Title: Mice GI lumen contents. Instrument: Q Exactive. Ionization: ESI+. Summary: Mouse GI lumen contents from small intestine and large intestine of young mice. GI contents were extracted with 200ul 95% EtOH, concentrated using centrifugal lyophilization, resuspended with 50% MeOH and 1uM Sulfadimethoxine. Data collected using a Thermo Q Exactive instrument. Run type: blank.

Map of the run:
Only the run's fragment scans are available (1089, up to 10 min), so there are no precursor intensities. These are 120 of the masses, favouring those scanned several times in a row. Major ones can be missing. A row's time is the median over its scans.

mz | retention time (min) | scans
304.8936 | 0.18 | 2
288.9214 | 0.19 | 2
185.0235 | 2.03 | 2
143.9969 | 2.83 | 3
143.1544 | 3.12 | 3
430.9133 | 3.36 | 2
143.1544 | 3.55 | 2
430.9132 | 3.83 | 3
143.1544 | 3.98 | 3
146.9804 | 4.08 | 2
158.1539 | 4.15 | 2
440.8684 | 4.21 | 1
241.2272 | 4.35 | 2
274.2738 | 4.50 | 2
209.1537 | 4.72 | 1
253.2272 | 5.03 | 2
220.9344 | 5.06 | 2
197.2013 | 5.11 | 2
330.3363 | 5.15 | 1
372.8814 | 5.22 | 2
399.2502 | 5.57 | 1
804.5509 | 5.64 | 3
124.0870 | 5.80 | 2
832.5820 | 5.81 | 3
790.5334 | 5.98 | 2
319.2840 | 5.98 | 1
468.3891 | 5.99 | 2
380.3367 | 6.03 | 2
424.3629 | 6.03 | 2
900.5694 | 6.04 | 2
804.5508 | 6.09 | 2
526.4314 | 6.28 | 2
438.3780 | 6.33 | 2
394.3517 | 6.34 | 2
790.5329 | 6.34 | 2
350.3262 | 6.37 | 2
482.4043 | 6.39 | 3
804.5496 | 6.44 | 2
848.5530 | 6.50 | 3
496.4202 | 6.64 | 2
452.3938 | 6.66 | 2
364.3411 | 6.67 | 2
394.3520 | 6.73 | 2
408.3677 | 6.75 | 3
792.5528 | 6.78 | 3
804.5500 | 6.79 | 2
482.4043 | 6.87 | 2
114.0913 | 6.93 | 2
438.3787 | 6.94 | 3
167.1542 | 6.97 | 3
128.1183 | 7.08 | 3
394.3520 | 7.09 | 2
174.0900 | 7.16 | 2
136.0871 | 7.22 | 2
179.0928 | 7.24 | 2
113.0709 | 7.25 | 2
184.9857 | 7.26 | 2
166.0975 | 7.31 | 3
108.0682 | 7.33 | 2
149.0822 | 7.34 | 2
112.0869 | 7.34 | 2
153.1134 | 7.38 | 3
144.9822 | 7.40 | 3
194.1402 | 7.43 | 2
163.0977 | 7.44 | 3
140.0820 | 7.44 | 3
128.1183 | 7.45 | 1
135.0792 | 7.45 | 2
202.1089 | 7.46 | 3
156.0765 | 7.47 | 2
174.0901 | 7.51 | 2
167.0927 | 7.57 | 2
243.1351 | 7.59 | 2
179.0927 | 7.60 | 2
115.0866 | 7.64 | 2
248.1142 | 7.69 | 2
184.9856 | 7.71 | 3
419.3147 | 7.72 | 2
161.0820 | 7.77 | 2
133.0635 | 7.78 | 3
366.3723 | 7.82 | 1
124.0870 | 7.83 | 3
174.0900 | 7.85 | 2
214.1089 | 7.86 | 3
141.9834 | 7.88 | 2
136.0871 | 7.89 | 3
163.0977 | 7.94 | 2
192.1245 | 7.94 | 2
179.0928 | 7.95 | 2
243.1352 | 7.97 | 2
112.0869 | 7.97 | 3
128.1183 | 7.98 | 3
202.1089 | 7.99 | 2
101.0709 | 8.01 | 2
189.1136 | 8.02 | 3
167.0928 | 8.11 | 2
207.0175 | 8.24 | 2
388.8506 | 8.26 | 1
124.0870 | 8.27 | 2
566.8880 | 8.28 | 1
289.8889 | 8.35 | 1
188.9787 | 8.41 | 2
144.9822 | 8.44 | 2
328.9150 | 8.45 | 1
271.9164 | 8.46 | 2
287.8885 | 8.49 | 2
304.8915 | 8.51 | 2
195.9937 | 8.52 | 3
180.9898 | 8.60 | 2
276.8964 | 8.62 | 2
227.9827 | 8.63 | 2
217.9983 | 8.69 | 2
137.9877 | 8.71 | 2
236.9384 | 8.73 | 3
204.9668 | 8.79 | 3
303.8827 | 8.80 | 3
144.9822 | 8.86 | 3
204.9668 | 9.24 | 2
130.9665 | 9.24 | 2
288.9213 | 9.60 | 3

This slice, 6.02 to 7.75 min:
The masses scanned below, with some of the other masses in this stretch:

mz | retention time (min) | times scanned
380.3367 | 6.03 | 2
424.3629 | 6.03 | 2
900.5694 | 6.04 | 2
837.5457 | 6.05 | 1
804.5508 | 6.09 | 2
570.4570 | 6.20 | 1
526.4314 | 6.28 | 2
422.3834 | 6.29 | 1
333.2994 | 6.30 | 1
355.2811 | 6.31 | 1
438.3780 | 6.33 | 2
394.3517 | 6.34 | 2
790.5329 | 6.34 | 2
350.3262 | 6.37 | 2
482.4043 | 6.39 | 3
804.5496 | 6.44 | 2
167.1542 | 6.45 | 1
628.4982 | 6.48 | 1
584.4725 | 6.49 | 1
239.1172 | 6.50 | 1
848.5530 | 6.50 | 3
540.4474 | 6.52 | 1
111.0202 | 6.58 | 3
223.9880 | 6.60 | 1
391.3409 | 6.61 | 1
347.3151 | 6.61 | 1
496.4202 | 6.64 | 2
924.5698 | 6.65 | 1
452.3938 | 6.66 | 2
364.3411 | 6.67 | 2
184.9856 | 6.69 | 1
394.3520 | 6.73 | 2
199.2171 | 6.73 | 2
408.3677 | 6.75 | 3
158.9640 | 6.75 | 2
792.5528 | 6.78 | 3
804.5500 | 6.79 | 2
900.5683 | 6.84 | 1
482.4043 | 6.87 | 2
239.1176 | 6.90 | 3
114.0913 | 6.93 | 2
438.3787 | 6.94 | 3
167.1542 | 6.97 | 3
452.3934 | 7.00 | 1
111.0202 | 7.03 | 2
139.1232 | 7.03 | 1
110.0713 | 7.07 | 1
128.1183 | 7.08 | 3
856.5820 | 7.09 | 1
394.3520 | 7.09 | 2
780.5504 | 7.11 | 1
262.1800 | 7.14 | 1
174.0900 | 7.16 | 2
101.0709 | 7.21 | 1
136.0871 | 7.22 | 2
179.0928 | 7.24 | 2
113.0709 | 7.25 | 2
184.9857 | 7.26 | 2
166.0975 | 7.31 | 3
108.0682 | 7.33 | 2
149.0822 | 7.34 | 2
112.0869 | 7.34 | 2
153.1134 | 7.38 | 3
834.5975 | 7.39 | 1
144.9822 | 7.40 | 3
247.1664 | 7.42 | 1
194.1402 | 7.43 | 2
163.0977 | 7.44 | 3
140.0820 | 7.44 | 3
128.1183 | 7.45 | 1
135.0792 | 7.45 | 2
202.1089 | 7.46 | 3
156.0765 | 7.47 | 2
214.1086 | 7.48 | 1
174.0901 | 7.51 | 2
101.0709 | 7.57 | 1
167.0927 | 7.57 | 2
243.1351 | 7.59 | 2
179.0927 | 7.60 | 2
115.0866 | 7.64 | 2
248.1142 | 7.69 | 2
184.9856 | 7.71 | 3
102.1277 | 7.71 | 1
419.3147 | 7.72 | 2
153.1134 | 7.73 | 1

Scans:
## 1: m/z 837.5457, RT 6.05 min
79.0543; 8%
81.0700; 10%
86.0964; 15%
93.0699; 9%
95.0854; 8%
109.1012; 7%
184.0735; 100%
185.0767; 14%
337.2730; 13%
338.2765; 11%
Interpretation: Tentative composition C46H79NO10P+. The selected precursor is its M+1 isotope peak.

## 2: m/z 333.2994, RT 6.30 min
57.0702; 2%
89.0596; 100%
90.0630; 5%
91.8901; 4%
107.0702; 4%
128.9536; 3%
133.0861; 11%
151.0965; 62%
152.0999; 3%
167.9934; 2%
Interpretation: Likely 2-[2-(2-tridecoxyethoxy)ethoxy]ethanol, CCCCCCCCCCCCCOCCOCCOCCO or a close isomer (C19H40O4, [M+H]+). Class: Organooxygen compounds.
Annotated peaks: 151.0965 C6H15O4+

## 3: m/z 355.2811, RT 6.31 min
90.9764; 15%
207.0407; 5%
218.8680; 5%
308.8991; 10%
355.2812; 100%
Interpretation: Appears at about the same time as scan 2, and the two masses fit one molecule, C19H40O4, as [M+H]+ there and [M+Na]+ here. So this ion is probably C19H40NaO4+.

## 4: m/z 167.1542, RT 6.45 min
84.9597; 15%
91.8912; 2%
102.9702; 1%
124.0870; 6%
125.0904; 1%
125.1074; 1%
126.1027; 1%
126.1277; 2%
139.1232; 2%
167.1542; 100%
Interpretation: Tentative composition C10H19N2+. The call may need more than this one scan.

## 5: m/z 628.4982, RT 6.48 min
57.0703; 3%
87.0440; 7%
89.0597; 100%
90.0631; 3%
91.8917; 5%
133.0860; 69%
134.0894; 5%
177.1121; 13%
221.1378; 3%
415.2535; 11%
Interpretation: [M+NH4]+ of C32H66O10; a weak lead is CCCCCCCCCCCCCCOCCOCCOCCOCCOCCOCCOCCOCCOCCO or something close to it. Class: Organooxygen compounds.
Annotated peaks: 87.0440 C4H7O2+; 89.0597 C4H9O2+; 133.0860 C6H13O3+; 177.1121 C8H17O4+; 415.2535 C18H39O10+

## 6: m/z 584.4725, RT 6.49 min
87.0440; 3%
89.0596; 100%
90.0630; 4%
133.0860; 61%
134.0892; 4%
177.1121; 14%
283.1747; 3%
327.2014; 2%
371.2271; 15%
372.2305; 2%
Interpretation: [M+NH4]+ of C30H62O9; a weak lead is CCCCCCCCCCCCCCOCCOCCOCCOCCOCCOCCOCCOCCO or something close to it. Class: Organooxygen compounds.
Annotated peaks: 89.0596 C4H9O2+; 133.0860 C6H13O3+; 177.1121 C8H17O4+; 371.2271 C16H35O9+

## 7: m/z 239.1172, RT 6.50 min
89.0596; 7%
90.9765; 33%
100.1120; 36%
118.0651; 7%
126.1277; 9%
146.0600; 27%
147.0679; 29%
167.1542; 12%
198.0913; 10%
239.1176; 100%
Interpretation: The ion is C15H15N2O+. A better scan would help confirm this.

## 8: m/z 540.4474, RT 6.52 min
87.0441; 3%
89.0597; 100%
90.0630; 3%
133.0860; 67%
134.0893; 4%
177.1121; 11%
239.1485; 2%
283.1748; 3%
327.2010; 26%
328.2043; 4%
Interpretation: [M+NH4]+ of C28H58O8; a weak lead is CCCCCCCCCCCCCCOCCOCCOCCOCCOCCOCCOCCO or something close to it. Class: Organooxygen compounds.
Annotated peaks: 327.2010 C14H31O8+

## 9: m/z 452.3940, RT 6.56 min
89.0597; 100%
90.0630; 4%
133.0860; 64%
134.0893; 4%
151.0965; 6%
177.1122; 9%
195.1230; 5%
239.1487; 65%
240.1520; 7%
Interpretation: Likely CCCCCCCCCCCCCCOCCOCCOCCOCCOCCO or a close isomer (C24H50O6, [M+NH4]+). Class: Organooxygen compounds.
Annotated peaks: 151.0965 C6H15O4+; 195.1230 C8H19O5+; 239.1487 C10H23O6+

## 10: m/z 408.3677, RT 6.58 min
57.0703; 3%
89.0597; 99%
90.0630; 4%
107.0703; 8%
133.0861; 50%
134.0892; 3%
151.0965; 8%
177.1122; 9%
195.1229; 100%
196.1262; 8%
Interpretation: [M+NH4]+ of C22H46O5; a weak lead is 2-[2-[2-(2-tetradecoxyethoxy)ethoxy]ethoxy]ethanol, CCCCCCCCCCCCCCOCCOCCOCCOCCO or something close to it. Class: Organooxygen compounds.
Annotated peaks: 107.0703 C4H11O3+; 151.0965 C6H15O4+; 195.1229 C8H19O5+

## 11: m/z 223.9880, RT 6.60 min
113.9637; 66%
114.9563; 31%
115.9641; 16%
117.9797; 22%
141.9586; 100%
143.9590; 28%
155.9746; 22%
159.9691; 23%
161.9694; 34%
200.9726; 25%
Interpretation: Reads as inorganic or metal-containing ion.

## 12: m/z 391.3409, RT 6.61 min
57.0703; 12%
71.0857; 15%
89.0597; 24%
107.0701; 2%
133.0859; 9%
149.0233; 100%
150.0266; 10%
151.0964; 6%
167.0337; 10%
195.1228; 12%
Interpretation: Tentative composition C22H47O5+.

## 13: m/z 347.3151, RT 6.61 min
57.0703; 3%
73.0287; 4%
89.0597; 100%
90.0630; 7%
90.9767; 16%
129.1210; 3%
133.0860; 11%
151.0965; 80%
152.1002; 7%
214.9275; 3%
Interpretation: Likely 2-[2-(2-tetradecoxyethoxy)ethoxy]ethanol, CCCCCCCCCCCCCCOCCOCCOCCO or a close isomer (C20H42O4, [M+H]+). Class: Organooxygen compounds.
Annotated peaks: 73.0287 C3H5O2+; 151.0965 C6H15O4+

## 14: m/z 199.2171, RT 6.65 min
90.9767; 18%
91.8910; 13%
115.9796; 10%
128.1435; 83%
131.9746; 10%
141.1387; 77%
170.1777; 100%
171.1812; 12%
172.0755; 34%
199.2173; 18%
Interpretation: Small ions: 141.1387 C8H17N2+, 128.1435 C8H18N+. Ranked ion formulas (unconfirmed): C12H27N2+ 0.28. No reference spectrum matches.

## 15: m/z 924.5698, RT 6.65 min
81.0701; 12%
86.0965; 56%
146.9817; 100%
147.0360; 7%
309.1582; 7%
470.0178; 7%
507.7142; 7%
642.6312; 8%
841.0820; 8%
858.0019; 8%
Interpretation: Tentative composition C51H84NNaO10P+. Another ion of the same compound would help confirm this.
Annotated peaks: 81.0701 C6H9+; 86.0965 C5H12N+; 146.9817 C2H5NaO4P+; 309.1582 C15H27NaO3P+

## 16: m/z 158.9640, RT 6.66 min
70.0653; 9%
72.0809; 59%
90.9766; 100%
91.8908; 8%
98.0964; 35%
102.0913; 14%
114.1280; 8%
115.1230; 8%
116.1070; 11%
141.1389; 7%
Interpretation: Reads as salt cluster ion. A better scan would help confirm this.

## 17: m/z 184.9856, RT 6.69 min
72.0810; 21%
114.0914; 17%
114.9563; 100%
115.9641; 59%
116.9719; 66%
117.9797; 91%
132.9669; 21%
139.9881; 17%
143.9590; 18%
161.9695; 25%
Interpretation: Reads as inorganic or metal-containing ion. A better scan would help confirm this.

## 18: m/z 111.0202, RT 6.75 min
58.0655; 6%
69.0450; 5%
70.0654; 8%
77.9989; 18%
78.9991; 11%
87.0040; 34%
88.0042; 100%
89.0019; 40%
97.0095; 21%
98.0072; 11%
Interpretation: Formula: undetermined. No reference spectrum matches.

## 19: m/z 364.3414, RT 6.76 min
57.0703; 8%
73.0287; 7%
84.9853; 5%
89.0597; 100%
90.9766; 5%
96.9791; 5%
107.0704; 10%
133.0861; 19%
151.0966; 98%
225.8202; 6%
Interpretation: Elutes with scan 13, and together they fit one molecule, C20H42O4, as [M+H]+ there and [M+NH4]+ here. [M+NH4]+ of C20H42O4; a weak lead is 2-[2-(2-tetradecoxyethoxy)ethoxy]ethanol, CCCCCCCCCCCCCCOCCOCCOCCO or something close to it. Class: Organooxygen compounds.
Annotated peaks: 57.0703 C4H9+; 73.0287 C3H5O2+; 107.0704 C4H11O3+; 151.0966 C6H15O4+

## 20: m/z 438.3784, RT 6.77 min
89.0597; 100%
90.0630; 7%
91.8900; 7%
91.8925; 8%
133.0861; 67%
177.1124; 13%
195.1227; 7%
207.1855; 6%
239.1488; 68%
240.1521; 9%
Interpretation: C23H52NO6+; most likely C23H48O6 as [M+NH4]+. No structure assigned. Class: Organooxygen compounds.
Structure candidates for C23H48O6 [M+NH4]+, most likely first: 0.13 2-[2-[2-[2-(2-tridecoxyethoxy)ethoxy]ethoxy]ethoxy]ethanol, CCCCCCCCCCCCCOCCOCCOCCOCCOCCO; 0.08 CCCCCCCCCCCC(C)OCCOCCOCCOCCOCCO (in silico); 0.03 CCCCCCCC(CCCCC)OCCOCCOCCOCCOCCO; 0.76 other
Annotated peaks: 195.1227 C8H19O5+; 239.1488 C10H23O6+

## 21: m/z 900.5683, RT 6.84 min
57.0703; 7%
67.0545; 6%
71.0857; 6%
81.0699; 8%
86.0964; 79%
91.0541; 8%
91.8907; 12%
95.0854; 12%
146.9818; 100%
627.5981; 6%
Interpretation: Tentative composition C49H84NNaO10P+. Another ion of the same compound would help confirm this.
Annotated peaks: 57.0703 C4H9+; 67.0545 C5H7+; 71.0857 C5H11+; 81.0699 C6H9+; 86.0964 C5H12N+; 91.0541 C7H7+; 95.0854 C7H11+; 146.9818 C2H5NaO4P+

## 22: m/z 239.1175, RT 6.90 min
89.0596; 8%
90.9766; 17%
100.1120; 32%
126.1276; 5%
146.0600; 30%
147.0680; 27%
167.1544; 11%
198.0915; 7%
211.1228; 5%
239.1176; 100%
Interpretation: C15H15N2O+; most likely C15H14N2O as [M+H]+. No structure assigned. A better scan would help confirm this.
Structure candidates for C15H14N2O [M+H]+, most likely first: 0.09 1-methyl-3-(pyridin-4-ylmethyl)-3H-indol-2-one, CN1C(=O)C(Cc2ccncc2)c2ccccc21; 0.03 1-methyl-3-(pyridin-3-ylmethyl)-3H-indol-2-one, CN1C(=O)C(Cc2cccnc2)c2ccccc21; 0.88 other
Annotated peaks: 146.0600 C9H8NO+ (loss of C6H7N); 147.0680 C9H9NO+•; 198.0915 C13H12NO+ (loss of C2H3N); 211.1228 C14H15N2+ (loss of CO); 239.1176 precursor

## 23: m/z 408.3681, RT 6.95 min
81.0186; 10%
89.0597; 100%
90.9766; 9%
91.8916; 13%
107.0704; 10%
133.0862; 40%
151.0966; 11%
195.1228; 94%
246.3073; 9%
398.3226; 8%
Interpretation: [M+NH4]+ of C22H46O5; a weak lead is 2-[2-[2-(2-tetradecoxyethoxy)ethoxy]ethoxy]ethanol, CCCCCCCCCCCCCCOCCOCCOCCOCCO or something close to it. Class: Organooxygen compounds.
Annotated peaks: 107.0704 C4H11O3+; 151.0966 C6H15O4+; 195.1228 C8H19O5+

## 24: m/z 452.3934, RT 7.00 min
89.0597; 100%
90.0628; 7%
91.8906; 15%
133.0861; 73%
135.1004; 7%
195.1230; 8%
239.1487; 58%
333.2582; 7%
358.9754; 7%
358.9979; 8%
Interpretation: Likely CCCCCCCCCCCCCCOCCOCCOCCOCCOCCO or a close isomer (C24H50O6, [M+NH4]+). Class: Organooxygen compounds.
Annotated peaks: 195.1230 C8H19O5+; 239.1487 C10H23O6+

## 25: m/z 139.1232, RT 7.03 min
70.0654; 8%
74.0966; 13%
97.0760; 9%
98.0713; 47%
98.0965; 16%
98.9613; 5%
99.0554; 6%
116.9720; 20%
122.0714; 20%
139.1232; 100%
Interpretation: Tentative composition C8H15N2+. The call may need more than this one scan.

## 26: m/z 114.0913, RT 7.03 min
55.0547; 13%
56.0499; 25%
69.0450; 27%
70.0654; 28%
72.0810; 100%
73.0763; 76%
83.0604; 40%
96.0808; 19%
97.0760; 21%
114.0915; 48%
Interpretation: C6H12NO+; most likely C6H11NO as [M+H]+. No structure assigned.
Annotated peaks: 55.0547 C4H7+ (loss of C2H5NO); 56.0499 C3H6N+ (loss of C3H6O); 70.0654 C4H8N+ (loss of C2H4O); 72.0810 C4H10N+ (loss of C2H2O); 96.0808 C6H10N+ (loss of H2O); 114.0915 precursor

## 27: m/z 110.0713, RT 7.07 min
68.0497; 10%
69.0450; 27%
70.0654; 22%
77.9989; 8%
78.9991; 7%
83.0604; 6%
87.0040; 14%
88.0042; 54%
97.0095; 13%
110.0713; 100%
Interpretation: The ion is C5H8N3+.

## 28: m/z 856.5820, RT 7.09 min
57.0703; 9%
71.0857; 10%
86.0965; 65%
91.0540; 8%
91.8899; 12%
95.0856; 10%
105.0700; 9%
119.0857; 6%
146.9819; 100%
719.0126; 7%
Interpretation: Likely the lipid PC 40:6 (C48H84NO8P, [M+Na]+).
Annotated peaks: 57.0703 C4H9+; 71.0857 C5H11+; 86.0965 C5H12N+; 91.0540 C7H7+; 95.0856 C7H11+; 105.0700 C8H9+; 119.0857 C9H11+; 146.9819 C2H5NaO4P+

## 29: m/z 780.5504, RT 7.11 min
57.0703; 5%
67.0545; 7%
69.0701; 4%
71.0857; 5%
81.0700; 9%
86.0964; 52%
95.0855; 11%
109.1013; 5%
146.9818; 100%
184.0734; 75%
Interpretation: Tentative composition C44H79NO8P+. Class: Glycerophospholipids.
Annotated peaks: 57.0703 C4H9+; 67.0545 C5H7+; 71.0857 C5H11+; 81.0700 C6H9+; 86.0964 C5H12N+; 95.0855 C7H11+; 109.1013 C8H13+; 184.0734 C5H15NO4P+

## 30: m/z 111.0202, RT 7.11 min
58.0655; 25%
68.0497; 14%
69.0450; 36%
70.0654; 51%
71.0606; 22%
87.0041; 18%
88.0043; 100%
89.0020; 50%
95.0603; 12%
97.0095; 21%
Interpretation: Formula: undetermined. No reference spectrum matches.

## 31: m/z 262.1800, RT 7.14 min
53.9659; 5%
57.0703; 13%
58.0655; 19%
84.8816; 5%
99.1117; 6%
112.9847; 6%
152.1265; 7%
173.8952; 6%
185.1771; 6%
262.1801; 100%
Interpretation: C16H24NO2+; most likely C16H23NO2 as [M+H]+. No structure assigned.

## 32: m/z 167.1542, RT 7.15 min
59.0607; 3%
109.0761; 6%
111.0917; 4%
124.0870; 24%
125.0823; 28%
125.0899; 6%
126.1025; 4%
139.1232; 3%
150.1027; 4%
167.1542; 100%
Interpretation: Tentative composition C10H19N2+. The call may need more than this one scan.

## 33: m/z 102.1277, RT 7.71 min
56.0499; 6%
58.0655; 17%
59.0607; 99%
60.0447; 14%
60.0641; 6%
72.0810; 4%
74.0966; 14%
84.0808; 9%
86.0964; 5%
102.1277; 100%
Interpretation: The ion is C6H16N+.

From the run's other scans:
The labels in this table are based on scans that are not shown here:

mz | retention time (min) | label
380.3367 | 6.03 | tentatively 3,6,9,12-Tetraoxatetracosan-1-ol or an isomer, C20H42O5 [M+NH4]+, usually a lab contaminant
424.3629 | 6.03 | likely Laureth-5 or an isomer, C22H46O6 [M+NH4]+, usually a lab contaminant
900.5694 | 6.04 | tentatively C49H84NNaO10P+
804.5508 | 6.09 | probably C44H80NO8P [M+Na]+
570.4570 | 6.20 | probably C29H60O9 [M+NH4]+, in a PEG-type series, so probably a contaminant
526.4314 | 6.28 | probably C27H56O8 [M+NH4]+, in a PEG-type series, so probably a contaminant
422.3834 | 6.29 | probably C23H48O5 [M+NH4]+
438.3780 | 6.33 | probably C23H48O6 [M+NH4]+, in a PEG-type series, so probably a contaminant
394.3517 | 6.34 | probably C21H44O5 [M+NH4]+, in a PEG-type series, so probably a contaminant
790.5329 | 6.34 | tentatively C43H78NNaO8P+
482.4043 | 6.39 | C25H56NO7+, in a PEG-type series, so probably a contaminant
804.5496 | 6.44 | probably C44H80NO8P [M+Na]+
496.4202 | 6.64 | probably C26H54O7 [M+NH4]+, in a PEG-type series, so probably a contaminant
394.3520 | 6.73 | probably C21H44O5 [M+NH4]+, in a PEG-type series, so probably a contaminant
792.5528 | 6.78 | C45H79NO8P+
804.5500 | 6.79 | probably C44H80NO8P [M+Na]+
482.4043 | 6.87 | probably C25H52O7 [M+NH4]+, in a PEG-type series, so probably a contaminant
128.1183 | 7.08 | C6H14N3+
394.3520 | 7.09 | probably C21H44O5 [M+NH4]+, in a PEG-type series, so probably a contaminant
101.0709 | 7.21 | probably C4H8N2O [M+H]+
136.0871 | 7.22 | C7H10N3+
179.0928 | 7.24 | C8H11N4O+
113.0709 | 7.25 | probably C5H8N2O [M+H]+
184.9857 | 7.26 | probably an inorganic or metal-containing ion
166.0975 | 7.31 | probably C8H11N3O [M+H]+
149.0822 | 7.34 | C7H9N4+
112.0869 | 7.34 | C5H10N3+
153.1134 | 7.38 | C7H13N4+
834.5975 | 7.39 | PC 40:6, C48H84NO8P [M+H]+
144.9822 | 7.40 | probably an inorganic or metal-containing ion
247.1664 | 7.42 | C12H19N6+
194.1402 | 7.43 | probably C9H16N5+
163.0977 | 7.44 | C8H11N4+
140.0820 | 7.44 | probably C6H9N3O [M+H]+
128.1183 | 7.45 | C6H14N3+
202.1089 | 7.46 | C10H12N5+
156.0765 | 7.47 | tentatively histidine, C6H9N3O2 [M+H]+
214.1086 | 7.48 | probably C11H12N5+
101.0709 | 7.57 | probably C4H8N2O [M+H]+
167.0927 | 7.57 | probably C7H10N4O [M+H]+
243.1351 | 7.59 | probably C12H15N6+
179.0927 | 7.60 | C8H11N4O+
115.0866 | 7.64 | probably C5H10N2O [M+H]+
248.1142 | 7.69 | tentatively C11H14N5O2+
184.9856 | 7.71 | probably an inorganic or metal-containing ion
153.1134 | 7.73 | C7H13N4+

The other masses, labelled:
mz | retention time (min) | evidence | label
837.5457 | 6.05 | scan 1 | perhaps an isotope peak of C46H79NO10P+
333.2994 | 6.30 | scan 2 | likely 2-[2-(2-tridecoxyethoxy)ethoxy]ethanol or an isomer, C19H40O4 [M+H]+, usually a lab contaminant
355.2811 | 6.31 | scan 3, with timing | probably [M+Na]+ of the molecule that gives 333.2994 (likely 2-[2-(2-tridecoxyethoxy)ethoxy]ethanol or an isomer), usually a lab contaminant
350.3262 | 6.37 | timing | probably [M+NH4]+ of the molecule that gives 333.2994 (likely 2-[2-(2-tridecoxyethoxy)ethoxy]ethanol or an isomer), usually a lab contaminant
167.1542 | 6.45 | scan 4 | tentatively C10H19N2+
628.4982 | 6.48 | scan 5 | tentatively CCCCCCCCCCCCCCOCCOCCOCCOCCOCCOCCOCCOCCOCCO or an isomer, C32H66O10 [M+NH4]+, usually a lab contaminant
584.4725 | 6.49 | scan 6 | tentatively CCCCCCCCCCCCCCOCCOCCOCCOCCOCCOCCOCCOCCO or an isomer, C30H62O9 [M+NH4]+, usually a lab contaminant
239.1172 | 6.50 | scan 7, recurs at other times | probably C15H15N2O+ (perhaps background, or a peak's tail)
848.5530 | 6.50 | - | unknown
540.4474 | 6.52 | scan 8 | tentatively CCCCCCCCCCCCCCOCCOCCOCCOCCOCCOCCOCCO or an isomer, C28H58O8 [M+NH4]+, usually a lab contaminant
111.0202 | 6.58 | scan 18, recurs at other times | unknown (perhaps background, or a peak's tail)
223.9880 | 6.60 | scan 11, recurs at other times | probably an inorganic or metal-containing ion (perhaps background, or a peak's tail)
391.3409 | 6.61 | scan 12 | tentatively C22H47O5+
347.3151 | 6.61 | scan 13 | likely 2-[2-(2-tetradecoxyethoxy)ethoxy]ethanol or an isomer, C20H42O4 [M+H]+, usually a lab contaminant
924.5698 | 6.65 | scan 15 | tentatively C51H84NNaO10P+
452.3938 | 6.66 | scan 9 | likely CCCCCCCCCCCCCCOCCOCCOCCOCCOCCO or an isomer, C24H50O6 [M+NH4]+, usually a lab contaminant
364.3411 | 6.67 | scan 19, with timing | probably [M+NH4]+ of the molecule that gives 347.3151 (likely 2-[2-(2-tetradecoxyethoxy)ethoxy]ethanol or an isomer), usually a lab contaminant
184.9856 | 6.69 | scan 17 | probably an inorganic or metal-containing ion
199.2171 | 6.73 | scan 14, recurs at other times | unknown (perhaps background, or a peak's tail)
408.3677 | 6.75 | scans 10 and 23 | tentatively 2-[2-[2-(2-tetradecoxyethoxy)ethoxy]ethoxy]ethanol or an isomer, C22H46O5 [M+NH4]+, usually a lab contaminant
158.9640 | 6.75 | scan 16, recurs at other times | probably a salt cluster ion (perhaps background, or a peak's tail)
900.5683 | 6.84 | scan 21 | tentatively C49H84NNaO10P+
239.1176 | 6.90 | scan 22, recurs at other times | probably C15H14N2O [M+H]+ (perhaps background, or a peak's tail)
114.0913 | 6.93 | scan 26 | probably C6H11NO [M+H]+
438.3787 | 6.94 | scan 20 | probably C23H48O6 [M+NH4]+, in a PEG-type series, so probably a contaminant
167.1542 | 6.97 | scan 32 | tentatively C10H19N2+
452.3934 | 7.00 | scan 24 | likely CCCCCCCCCCCCCCOCCOCCOCCOCCOCCO or an isomer, C24H50O6 [M+NH4]+, usually a lab contaminant
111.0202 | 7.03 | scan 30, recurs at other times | unknown (perhaps background, or a peak's tail)
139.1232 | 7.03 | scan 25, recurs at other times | tentatively C8H15N2+ (perhaps background, or a peak's tail)
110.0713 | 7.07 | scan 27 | probably C5H8N3+
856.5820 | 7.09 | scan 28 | likely PC 40:6, C48H84NO8P [M+Na]+
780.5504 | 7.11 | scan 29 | tentatively C44H79NO8P+
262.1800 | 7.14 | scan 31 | probably C16H23NO2 [M+H]+
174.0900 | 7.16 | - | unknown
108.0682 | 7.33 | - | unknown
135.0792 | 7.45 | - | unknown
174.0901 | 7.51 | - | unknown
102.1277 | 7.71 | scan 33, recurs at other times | probably C6H16N+ (perhaps background, or a peak's tail)
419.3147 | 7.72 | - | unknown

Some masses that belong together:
- At 6.30 min, 3 masses probably come from one molecule, likely 2-[2-(2-tridecoxyethoxy)ethoxy]ethanol or an isomer (C19H40O4), usually a lab contaminant: 333.2994 [M+H]+, 355.2811 [M+Na]+ and 350.3262 [M+NH4]+.
- At 6.61 min, 2 masses probably come from one molecule, likely 2-[2-(2-tetradecoxyethoxy)ethoxy]ethanol or an isomer (C20H42O4), usually a lab contaminant: 347.3151 [M+H]+ and 364.3411 [M+NH4]+.